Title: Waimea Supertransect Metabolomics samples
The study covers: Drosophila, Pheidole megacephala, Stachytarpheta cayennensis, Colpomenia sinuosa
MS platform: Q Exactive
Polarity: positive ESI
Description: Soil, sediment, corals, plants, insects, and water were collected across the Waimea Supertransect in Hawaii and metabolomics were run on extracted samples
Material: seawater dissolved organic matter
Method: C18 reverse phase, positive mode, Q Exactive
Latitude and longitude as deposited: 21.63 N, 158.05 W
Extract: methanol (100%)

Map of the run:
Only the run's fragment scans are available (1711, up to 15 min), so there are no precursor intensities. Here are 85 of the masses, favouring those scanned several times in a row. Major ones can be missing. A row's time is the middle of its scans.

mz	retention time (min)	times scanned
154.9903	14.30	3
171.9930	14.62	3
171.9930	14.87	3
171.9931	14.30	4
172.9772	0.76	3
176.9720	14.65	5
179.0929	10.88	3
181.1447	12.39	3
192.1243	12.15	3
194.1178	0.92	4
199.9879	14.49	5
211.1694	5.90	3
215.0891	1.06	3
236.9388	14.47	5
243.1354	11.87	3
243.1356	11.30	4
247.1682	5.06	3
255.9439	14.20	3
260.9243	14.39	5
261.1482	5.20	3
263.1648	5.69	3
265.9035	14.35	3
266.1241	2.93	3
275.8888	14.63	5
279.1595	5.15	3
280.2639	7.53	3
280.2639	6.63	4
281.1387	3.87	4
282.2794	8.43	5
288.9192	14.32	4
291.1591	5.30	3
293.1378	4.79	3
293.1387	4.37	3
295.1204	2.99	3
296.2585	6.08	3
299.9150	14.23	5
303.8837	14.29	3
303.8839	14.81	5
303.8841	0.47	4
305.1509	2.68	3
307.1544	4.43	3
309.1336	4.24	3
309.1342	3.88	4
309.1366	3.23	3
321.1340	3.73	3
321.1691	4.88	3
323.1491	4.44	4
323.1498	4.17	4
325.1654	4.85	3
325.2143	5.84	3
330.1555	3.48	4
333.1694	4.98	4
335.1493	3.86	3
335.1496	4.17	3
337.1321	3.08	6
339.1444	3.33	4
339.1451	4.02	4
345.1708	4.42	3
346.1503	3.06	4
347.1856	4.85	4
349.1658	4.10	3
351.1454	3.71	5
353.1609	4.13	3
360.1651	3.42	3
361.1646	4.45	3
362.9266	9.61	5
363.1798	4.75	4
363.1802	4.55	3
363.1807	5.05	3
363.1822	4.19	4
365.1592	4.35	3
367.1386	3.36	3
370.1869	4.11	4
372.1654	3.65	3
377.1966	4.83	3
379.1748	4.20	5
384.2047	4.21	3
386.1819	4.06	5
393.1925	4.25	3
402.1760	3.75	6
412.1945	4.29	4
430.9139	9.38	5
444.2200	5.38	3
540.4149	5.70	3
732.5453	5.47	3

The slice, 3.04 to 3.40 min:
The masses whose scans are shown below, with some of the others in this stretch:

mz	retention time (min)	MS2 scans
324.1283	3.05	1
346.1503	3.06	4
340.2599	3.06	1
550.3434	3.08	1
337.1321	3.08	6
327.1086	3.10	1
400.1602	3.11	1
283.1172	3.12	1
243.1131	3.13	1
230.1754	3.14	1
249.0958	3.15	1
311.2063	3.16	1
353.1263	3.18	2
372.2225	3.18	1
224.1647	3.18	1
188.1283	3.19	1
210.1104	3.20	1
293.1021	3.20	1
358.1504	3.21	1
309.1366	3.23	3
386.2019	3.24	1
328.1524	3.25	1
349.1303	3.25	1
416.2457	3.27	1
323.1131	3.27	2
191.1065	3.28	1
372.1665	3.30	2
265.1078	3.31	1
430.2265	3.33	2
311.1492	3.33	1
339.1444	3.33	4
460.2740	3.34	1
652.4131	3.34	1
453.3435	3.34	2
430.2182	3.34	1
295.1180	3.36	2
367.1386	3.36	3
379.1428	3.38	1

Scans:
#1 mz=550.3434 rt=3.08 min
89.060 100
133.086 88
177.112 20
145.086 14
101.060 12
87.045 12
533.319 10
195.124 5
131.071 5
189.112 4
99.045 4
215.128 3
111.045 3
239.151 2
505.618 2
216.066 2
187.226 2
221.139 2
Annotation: Tentatively OCCOCCOCCOCC(COCCOCCO)(COCCOCCO)COCCOCCO or a related isomer (C23H48O13, [M+NH4]+).
Assigned peaks:
- 87.045 C4H7O2+
- 89.060 C4H9O2+
- 99.045 C5H7O2+
- 101.060 C5H9O2+
- 131.071 C6H11O3+
- 133.086 C6H13O3+
- 145.086 C7H13O3+
- 177.112 C8H17O4+
- 195.124 C8H19O5+
- 533.319 C23H49O13+ (NH3 lost)

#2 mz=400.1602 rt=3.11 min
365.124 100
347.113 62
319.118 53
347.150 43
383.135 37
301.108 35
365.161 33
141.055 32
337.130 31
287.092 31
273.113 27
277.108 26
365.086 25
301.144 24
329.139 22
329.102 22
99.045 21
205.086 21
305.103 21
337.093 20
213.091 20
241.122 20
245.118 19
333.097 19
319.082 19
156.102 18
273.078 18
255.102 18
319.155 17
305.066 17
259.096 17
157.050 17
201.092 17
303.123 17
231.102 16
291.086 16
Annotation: Ion C18H26NO9+, likely [M+NH4]+ of C18H22O9; structure open.
Assigned peaks:
- 99.045 C5H7O2+
- 141.055 C7H9O3+
- 156.102 C8H14NO2+
- 157.050 C7H9O4+
- 201.092 C13H13O2+ (C5H13NO7 lost)
- 205.086 C12H13O3+ (C6H13NO6 lost)
- 213.091 C14H13O2+
- 231.102 C14H15O3+ (C4H11NO6 lost)
- 241.122 C16H17O2+
- 245.118 C15H17O3+ (C3H9NO6 lost)
- 255.102 C16H15O3+
- 259.096 C15H15O4+
- 273.078 C15H13O5+
- 273.113 C16H17O4+
- 277.108 C15H17O5+ (C3H9NO4 lost)
- 287.092 C16H15O5+
- 301.108 C17H17O5+
- 303.123 C17H19O5+
- 305.066 C15H13O7+
- 305.103 C16H17O6+
- 319.082 C16H15O7+
- 319.118 C17H19O6+
- 329.102 C18H17O6+
- 333.097 C17H17O7+
- 337.093 C16H17O8+
- 337.130 C17H21O7+ (CH5NO2 lost)
- 347.113 C18H19O7+ (2 H2O + NH3 lost)
- 365.124 C18H21O8+ (H2O + NH3 lost)
- 383.135 C18H23O9+ (NH3 lost)

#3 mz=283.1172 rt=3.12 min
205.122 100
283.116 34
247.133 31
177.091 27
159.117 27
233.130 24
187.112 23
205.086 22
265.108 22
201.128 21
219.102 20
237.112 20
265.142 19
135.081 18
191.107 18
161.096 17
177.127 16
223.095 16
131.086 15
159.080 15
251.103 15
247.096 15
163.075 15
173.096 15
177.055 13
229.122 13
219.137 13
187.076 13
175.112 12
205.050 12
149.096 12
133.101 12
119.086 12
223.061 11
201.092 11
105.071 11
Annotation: Tentatively CC1CCC2C(=O)C(=O)OC3OC4(C)CCC1C32OO4 or a related isomer (C14H18O6, [M+H]+).
Assigned peaks:
- 105.071 C8H9+ (C6H10O6 lost)
- 119.086 C9H11+ (C5H8O6 lost)
- 131.086 C10H11+ (C4H8O6 lost)
- 133.101 C10H13+ (C4H6O6 lost)
- 135.081 C9H11O+ (C5H8O5 lost)
- 149.096 C10H13O+ (C4H6O5 lost)
- 159.080 C11H11O+ (C3H8O5 lost)
- 159.117 C12H15+ (C2H4O6 lost)
- 161.096 C11H13O+ (C3H6O5 lost)
- 163.075 C10H11O2+ (C4H8O4 lost)
- 173.096 C12H13O+ (C2H6O5 lost)
- 175.112 C12H15O+ (C2H4O5 lost)
- 177.055 C10H9O3+ (C4H10O3 lost)
- 177.091 C11H13O2+ (C3H6O4 lost)
- 177.127 C12H17O+ (C2H2O5 lost)
- 187.076 C12H11O2+
- 187.112 C13H15O+ (CH4O5 lost)
- 191.107 C12H15O2+ (C2H4O4 lost)
- 201.092 C13H13O2+
- 205.050 C11H9O4+
- 205.086 C12H13O3+ (C2H6O3 lost)
- 205.122 C13H17O2+ (CH2O4 lost)
- 219.102 C13H15O3+ (CH2O2 + H2O lost)
- 223.061 C11H11O5+ (C3H8O lost)
- 237.112 C13H17O4+ (CH2O2 lost)
- 247.096 C14H15O4+ (2 H2O lost)
- 265.108 C14H17O5+ (H2O lost)
- 283.116 precursor
Chance of each structure for C14H18O6 [M+H]+:
- CC1CCC2C(=O)C(=O)OC3OC4(C)CCC1C32OO4: 42%
- not listed: 58%

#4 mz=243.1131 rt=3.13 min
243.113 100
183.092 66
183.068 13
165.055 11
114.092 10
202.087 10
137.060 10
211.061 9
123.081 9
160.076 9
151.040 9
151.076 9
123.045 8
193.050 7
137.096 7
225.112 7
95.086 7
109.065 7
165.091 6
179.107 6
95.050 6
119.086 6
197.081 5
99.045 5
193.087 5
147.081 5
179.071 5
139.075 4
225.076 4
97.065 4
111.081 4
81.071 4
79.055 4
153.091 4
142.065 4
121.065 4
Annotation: Neutral losses: C2H4O2 to 183.092. Fragments with one fitting formula: 142.065 C10H8N+, 123.081 C8H11O+, 123.045 C7H7O2+, 119.086 C9H11+, 109.065 C7H9O+, 97.065 C6H9O+, 95.086 C7H11+, 95.050 C6H7O+, 81.071 C6H9+, 79.055 C6H7+. Formula candidates: C14H15N2O2+ 0.39. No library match.

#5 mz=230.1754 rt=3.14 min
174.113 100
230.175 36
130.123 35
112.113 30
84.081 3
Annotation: Likely Icaridin, CCC(C)OC(=O)N1CCCCC1CCO (C12H23NO3, [M+H]+).
Assigned peaks:
- 112.113 C7H14N+ (C5H10O3 lost)
- 130.123 C7H16NO+ (piece *N1CCCCC1CCO)
- 174.113 C8H16NO3+ (piece *OC(=O)N1CCCCC1CCO)
- 230.175 precursor
Chance of each structure for C12H23NO3 [M+H]+:
- Icaridin, CCC(C)OC(=O)N1CCCCC1CCO: 81%
- not listed: 19%

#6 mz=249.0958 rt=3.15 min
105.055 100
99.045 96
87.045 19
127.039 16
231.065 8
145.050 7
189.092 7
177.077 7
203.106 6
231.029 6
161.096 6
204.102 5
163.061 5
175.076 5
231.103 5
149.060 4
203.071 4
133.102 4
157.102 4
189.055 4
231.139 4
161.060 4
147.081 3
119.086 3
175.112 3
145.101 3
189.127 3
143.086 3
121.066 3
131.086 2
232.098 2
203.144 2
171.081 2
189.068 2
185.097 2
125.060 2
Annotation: Fragments with one fitting formula: 105.055 C4H9O3+, 99.045 C5H7O2+, 87.045 C4H7O2+. Formula: undetermined. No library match.

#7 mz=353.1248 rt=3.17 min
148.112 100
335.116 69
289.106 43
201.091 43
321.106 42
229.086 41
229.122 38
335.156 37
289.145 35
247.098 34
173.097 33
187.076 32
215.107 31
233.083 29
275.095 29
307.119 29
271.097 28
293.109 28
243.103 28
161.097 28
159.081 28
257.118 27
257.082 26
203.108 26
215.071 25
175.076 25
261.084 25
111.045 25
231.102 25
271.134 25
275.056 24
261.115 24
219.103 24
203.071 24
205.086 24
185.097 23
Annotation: Neutral losses: H2O to 335.116, CH2O2 to 307.119. Formula candidates: C18H17N4O4+ 0.76. If right, neutral C18H16N4O4, [M+H]+. If C18H17N4O4+: assigned ions: 335.116 C18H15N4O3+, 307.119 C17H15N4O2+, 271.097 C16H15O4+, 261.115 C16H13N4+, 257.118 C16H17O3+, 243.103 C15H15O3+, 231.102 C14H15O3+, 229.122 C15H17O2+, 215.107 C14H15O2+, 215.071 C13H11O3+, 205.086 C12H13O3+, 203.071 C12H11O3+, 187.076 C12H11O2+, 185.097 C13H13O+, 175.076 C11H11O2+, 173.097 C12H13O+, 161.097 C11H13O+, 159.081 C11H11O+, 111.045 C6H7O2+. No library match.

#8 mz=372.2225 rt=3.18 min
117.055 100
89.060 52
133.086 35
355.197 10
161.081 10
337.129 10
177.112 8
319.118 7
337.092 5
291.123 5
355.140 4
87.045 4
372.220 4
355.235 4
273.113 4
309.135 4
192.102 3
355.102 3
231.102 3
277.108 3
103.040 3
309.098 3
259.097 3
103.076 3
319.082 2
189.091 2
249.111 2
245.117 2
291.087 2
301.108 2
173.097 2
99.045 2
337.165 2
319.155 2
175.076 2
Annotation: Likely COC(=O)COCCOCCOCCOCCOCCOCCO (C15H30O9, [M+NH4]+). Class: Carboxylic acids and derivatives.
Assigned peaks:
- 87.045 C4H7O2+
- 89.060 C4H9O2+ (piece *CCOCCO)
- 117.055 C5H9O3+
- 133.086 C6H13O3+ (piece *CCOCCOCCO)
- 161.081 C7H13O4+
- 177.112 C8H17O4+ (piece *CCOCCOCCOCCO)
- 355.197 C15H31O9+ (NH3 lost)
- 372.220 precursor
Chance of each structure for C15H30O9 [M+NH4]+:
- COC(=O)COCCOCCOCCOCCOCCOCCO: 71%
- O=C(O)CCOCCOCCOCCOCCOCCOCCO: 5%
- not listed: 24%

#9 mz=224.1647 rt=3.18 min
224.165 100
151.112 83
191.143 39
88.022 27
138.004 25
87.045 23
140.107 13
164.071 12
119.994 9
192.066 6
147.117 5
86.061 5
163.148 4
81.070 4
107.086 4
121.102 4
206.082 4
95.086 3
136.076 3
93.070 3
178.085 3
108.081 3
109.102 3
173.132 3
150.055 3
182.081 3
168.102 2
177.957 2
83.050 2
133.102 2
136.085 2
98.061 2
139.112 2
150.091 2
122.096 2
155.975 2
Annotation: Ion C13H22NO2+, likely [M+H]+ of C13H21NO2; structure open.
Assigned peaks:
- 81.070 C6H9+ (C7H13NO2 lost)
- 86.061 C4H8NO+ (C9H14O lost)
- 87.045 C4H7O2+ (C9H15N lost)
- 93.070 C7H9+ (C6H13NO2 lost)
- 95.086 C7H11+ (C6H11NO2 lost)
- 107.086 C8H11+ (C5H11NO2 lost)
- 121.102 C9H13+ (C4H9NO2 lost)
- 136.076 C8H10NO+ (C5H12O lost)
- 140.107 C8H14NO+ (C5H8O lost)
- 147.117 C11H15+ (C2H7NO2 lost)
- 151.112 C10H15O+ (C3H7NO lost)
- 163.148 C12H19+ (CH3NO2 lost)
- 224.165 precursor

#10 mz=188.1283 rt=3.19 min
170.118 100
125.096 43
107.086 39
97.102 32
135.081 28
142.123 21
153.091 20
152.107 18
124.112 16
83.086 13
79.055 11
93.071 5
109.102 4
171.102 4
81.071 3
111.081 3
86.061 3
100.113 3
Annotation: Tentatively 9-amino-9-oxononanoic acid, NC(=O)CCCCCCCC(=O)O (C9H17NO3, [M+H]+). Class: Fatty Acyls.
Assigned peaks:
- 79.055 C6H7+
- 83.086 C6H11+ (C3H7NO3 lost)
- 93.071 C7H9+
- 97.102 C7H13+ (C2H5NO3 lost)
- 107.086 C8H11+
- 124.112 C8H14N+ (CH2O2 + H2O lost)
- 125.096 C8H13O+ (CH5NO2 lost)
- 135.081 C9H11O+ (2 H2O + NH3 lost)
- 142.123 C8H16NO+ (CH2O2 lost)
- 152.107 C9H14NO+ (2 H2O lost)
- 153.091 C9H13O2+ (H2O + NH3 lost)
- 170.118 C9H16NO2+ (H2O lost)
Chance of each structure for C9H17NO3 [M+H]+:
- 9-amino-9-oxononanoic acid, NC(=O)CCCCCCCC(=O)O: 53%
- 8-amino-7-oxononanoic acid, CC(N)C(=O)CCCCCC(=O)O: 7%
- 8-amino-2-methyl-8-oxooctanoic acid, CC(CCCCCC(N)=O)C(=O)O: 5%
- not listed: 35%

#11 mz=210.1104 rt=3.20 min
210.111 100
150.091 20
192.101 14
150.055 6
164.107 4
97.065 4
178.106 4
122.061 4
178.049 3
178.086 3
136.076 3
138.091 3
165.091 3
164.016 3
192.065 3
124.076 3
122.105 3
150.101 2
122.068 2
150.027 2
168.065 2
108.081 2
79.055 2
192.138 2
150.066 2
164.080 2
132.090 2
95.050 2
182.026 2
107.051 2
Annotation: Comes out with scan 10, and together they fit one molecule, C9H17NO3, as [M+H]+ there and [M+Na]+ here. The ion is then C9H17NNaO3+.
Assigned peaks:
- 79.055 C6H7+
- 95.050 C6H7O+
- 97.065 C6H9O+ (C3H8NNaO2 lost)
- 108.081 C7H10N+
- 122.061 C7H8NO+
- 124.076 C7H10NO+
- 136.076 C8H10NO+
- 138.091 C8H12NO+
- 150.091 C9H12NO+
- 168.065 C6H11NNaO3+ (C3H6 lost)
- 192.101 C9H15NNaO2+ (H2O lost)
- 210.111 precursor

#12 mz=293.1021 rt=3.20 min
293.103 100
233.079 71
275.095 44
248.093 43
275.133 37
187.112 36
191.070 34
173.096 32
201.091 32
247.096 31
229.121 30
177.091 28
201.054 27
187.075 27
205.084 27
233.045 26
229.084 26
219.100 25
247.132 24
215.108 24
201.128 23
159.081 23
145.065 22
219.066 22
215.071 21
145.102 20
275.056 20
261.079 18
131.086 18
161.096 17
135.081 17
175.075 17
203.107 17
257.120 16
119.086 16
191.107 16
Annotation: Likely calcium adduct ion: CaC12H22O4Na+.

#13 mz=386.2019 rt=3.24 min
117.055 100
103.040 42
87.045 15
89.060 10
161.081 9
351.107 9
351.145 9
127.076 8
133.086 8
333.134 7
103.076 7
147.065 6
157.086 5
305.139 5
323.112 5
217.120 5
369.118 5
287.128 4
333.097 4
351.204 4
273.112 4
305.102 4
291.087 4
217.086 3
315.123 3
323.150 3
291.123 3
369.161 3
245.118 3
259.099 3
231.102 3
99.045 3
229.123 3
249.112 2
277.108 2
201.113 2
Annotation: Tentatively COC(=O)COCCOCCOCCOCCOCCOCC(=O)O or a related isomer (C15H28O10, [M+NH4]+).
Assigned peaks:
- 87.045 C4H7O2+
- 89.060 C4H9O2+
- 103.040 C4H7O3+
- 103.076 C5H11O2+
- 117.055 C5H9O3+
- 127.076 C7H11O2+
- 133.086 C6H13O3+
- 147.065 C6H11O4+
- 157.086 C8H13O3+
- 161.081 C7H13O4+
Chance of each structure for C15H28O10 [M+NH4]+:
- COC(=O)COCCOCCOCCOCCOCCOCC(=O)O: 25%
- not listed: 75%

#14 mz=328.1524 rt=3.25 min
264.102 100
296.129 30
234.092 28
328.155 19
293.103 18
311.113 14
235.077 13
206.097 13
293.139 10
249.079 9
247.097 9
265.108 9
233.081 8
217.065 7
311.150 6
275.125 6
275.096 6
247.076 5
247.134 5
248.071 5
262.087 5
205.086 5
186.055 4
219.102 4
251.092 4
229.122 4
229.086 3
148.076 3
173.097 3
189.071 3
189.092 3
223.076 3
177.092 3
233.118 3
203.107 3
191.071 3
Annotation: Likely calcium adduct ion: CaC14H28N2O2S+.

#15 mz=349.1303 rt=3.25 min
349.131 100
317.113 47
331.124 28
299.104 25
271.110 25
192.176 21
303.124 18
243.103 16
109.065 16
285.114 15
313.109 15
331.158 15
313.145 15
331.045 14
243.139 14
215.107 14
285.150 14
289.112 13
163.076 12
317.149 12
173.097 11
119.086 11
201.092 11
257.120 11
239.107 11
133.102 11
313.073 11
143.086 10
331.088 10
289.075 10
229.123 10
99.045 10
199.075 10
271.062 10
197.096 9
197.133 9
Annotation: Best ion formula, uncertain: C18H21O7+. This scan alone may not settle the call.
Assigned peaks:
- 99.045 C5H7O2+
- 109.065 C7H9O+
- 119.086 C9H11+
- 133.102 C10H13+
- 143.086 C11H11+
- 163.076 C10H11O2+ (C8H10O5 lost)
- 173.097 C12H13O+ (C6H8O6 lost)
- 197.096 C14H13O+ (C4H8O6 lost)
- 197.133 C15H17+ (C3H4O7 lost)
- 201.092 C13H13O2+ (C5H8O5 lost)
- 215.107 C14H15O2+ (C4H6O5 lost)
- 229.123 C15H17O2+ (C3H4O5 lost)
- 239.107 C16H15O2+ (C2H6O5 lost)
- 243.103 C15H15O3+ (C3H6O4 lost)
- 243.139 C16H19O2+ (C2H2O5 lost)
- 257.120 C16H17O3+ (C2H4O4 lost)
- 271.062 C15H11O5+
- 285.114 C17H17O4+ (CH2O2 + H2O lost)
- 303.124 C17H19O5+ (CH2O2 lost)
- 313.109 C18H17O5+ (2 H2O lost)
- 349.131 precursor

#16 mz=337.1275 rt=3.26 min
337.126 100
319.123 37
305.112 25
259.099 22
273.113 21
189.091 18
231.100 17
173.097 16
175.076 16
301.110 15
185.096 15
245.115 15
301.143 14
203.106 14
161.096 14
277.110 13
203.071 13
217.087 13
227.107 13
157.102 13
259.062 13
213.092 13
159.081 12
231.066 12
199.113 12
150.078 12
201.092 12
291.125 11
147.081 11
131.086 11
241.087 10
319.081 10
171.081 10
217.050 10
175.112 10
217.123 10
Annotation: Neutral losses: CH2O2 + H2O to 273.113, C6H10O5 to 175.076, C6H8O6 to 161.096. Fragments with one fitting formula: 157.102 C12H13+, 131.086 C10H11+. Formula: undetermined. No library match.

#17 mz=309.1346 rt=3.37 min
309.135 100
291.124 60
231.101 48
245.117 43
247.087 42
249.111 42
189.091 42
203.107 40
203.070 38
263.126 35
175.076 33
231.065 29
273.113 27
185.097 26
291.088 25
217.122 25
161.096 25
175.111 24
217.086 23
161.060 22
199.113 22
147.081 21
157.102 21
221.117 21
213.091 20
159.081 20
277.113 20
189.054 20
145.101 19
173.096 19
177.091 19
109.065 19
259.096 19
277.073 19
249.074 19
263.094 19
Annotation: Ion formula C16H21O6+; adduct and structure open.
Assigned peaks:
- 109.065 C7H9O+
- 145.101 C11H13+ (C5H8O6 lost)
- 147.081 C10H11O+ (C6H10O5 lost)
- 157.102 C12H13+ (C4H8O6 lost)
- 159.081 C11H11O+ (C5H10O5 lost)
- 161.060 C10H9O2+ (C6H12O4 lost)
- 161.096 C11H13O+ (C5H8O5 lost)
- 173.096 C12H13O+ (C4H8O5 lost)
- 175.076 C11H11O2+ (C5H10O4 lost)
- 177.091 C11H13O2+ (C5H8O4 lost)
- 185.097 C13H13O+ (C3H8O5 lost)
- 189.054 C11H9O3+ (C5H12O3 lost)
- 189.091 C12H13O2+ (C4H8O4 lost)
- 199.113 C14H15O+ (C2H6O5 lost)
- 203.070 C12H11O3+ (C4H10O3 lost)
- 203.107 C13H15O2+ (C3H6O4 lost)
- 217.086 C13H13O3+ (C3H8O3 lost)
- 217.122 C14H17O2+ (C2H4O4 lost)
- 221.117 C13H17O3+ (C3H4O3 lost)
- 231.065 C13H11O4+
- 245.117 C15H17O3+ (CH2O2 + H2O lost)
- 273.113 C16H17O4+ (2 H2O lost)
- 291.124 C16H19O5+ (H2O lost)
- 309.135 precursor

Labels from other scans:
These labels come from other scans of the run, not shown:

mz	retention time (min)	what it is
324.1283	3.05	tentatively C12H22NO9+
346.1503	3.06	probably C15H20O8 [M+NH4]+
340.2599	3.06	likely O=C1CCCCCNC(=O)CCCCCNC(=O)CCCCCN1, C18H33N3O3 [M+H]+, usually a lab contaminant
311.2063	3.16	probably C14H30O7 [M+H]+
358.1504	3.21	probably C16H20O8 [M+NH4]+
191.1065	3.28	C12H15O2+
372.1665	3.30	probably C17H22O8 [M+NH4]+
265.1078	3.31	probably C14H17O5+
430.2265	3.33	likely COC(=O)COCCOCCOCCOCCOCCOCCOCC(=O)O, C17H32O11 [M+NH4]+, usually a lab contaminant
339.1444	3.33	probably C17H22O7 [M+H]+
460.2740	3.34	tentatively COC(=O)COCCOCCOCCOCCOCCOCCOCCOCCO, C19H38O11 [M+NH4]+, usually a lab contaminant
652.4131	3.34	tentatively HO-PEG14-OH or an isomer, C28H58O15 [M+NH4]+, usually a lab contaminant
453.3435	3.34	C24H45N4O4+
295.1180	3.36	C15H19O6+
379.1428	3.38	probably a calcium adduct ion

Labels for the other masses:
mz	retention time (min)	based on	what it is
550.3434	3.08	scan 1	tentatively OCCOCCOCCOCC(COCCOCCO)(COCCOCCO)COCCOCCO or an isomer, C23H48O13 [M+NH4]+, usually a lab contaminant
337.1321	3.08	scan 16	unlabelled
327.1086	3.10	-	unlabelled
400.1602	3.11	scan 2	probably C18H22O9 [M+NH4]+
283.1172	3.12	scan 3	tentatively CC1CCC2C(=O)C(=O)OC3OC4(C)CCC1C32OO4 or an isomer, C14H18O6 [M+H]+
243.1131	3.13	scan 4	unlabelled
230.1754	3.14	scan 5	likely Icaridin, C12H23NO3 [M+H]+
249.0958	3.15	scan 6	unlabelled
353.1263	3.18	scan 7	unlabelled
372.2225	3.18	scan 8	likely COC(=O)COCCOCCOCCOCCOCCOCCO, C15H30O9 [M+NH4]+, usually a lab contaminant
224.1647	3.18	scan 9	probably C13H21NO2 [M+H]+
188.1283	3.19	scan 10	tentatively 9-amino-9-oxononanoic acid, C9H17NO3 [M+H]+
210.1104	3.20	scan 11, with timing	probably [M+Na]+ of the molecule that gives 188.1283 (tentatively 9-amino-9-oxononanoic acid)
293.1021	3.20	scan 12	probably a calcium adduct ion
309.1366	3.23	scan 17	C16H21O6+
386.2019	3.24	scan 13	tentatively COC(=O)COCCOCCOCCOCCOCCOCC(=O)O or an isomer, C15H28O10 [M+NH4]+, usually a lab contaminant
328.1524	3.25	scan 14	probably a calcium adduct ion
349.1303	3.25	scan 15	tentatively C18H21O7+
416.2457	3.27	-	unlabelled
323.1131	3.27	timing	probably [M+H-H2O]+ of the molecule that gives 358.1504 (C16H20O8)
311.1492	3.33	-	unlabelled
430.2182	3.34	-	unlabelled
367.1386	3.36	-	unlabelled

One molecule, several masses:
- At 3.19 min, 2 masses probably come from one molecule, tentatively 9-amino-9-oxononanoic acid (C9H17NO3): 188.1283 [M+H]+ and 210.1104 [M+Na]+.
- At 3.21 min, 2 masses probably come from one molecule, C16H20O8: 358.1504 [M+NH4]+ and 323.1131 [M+H-H2O]+.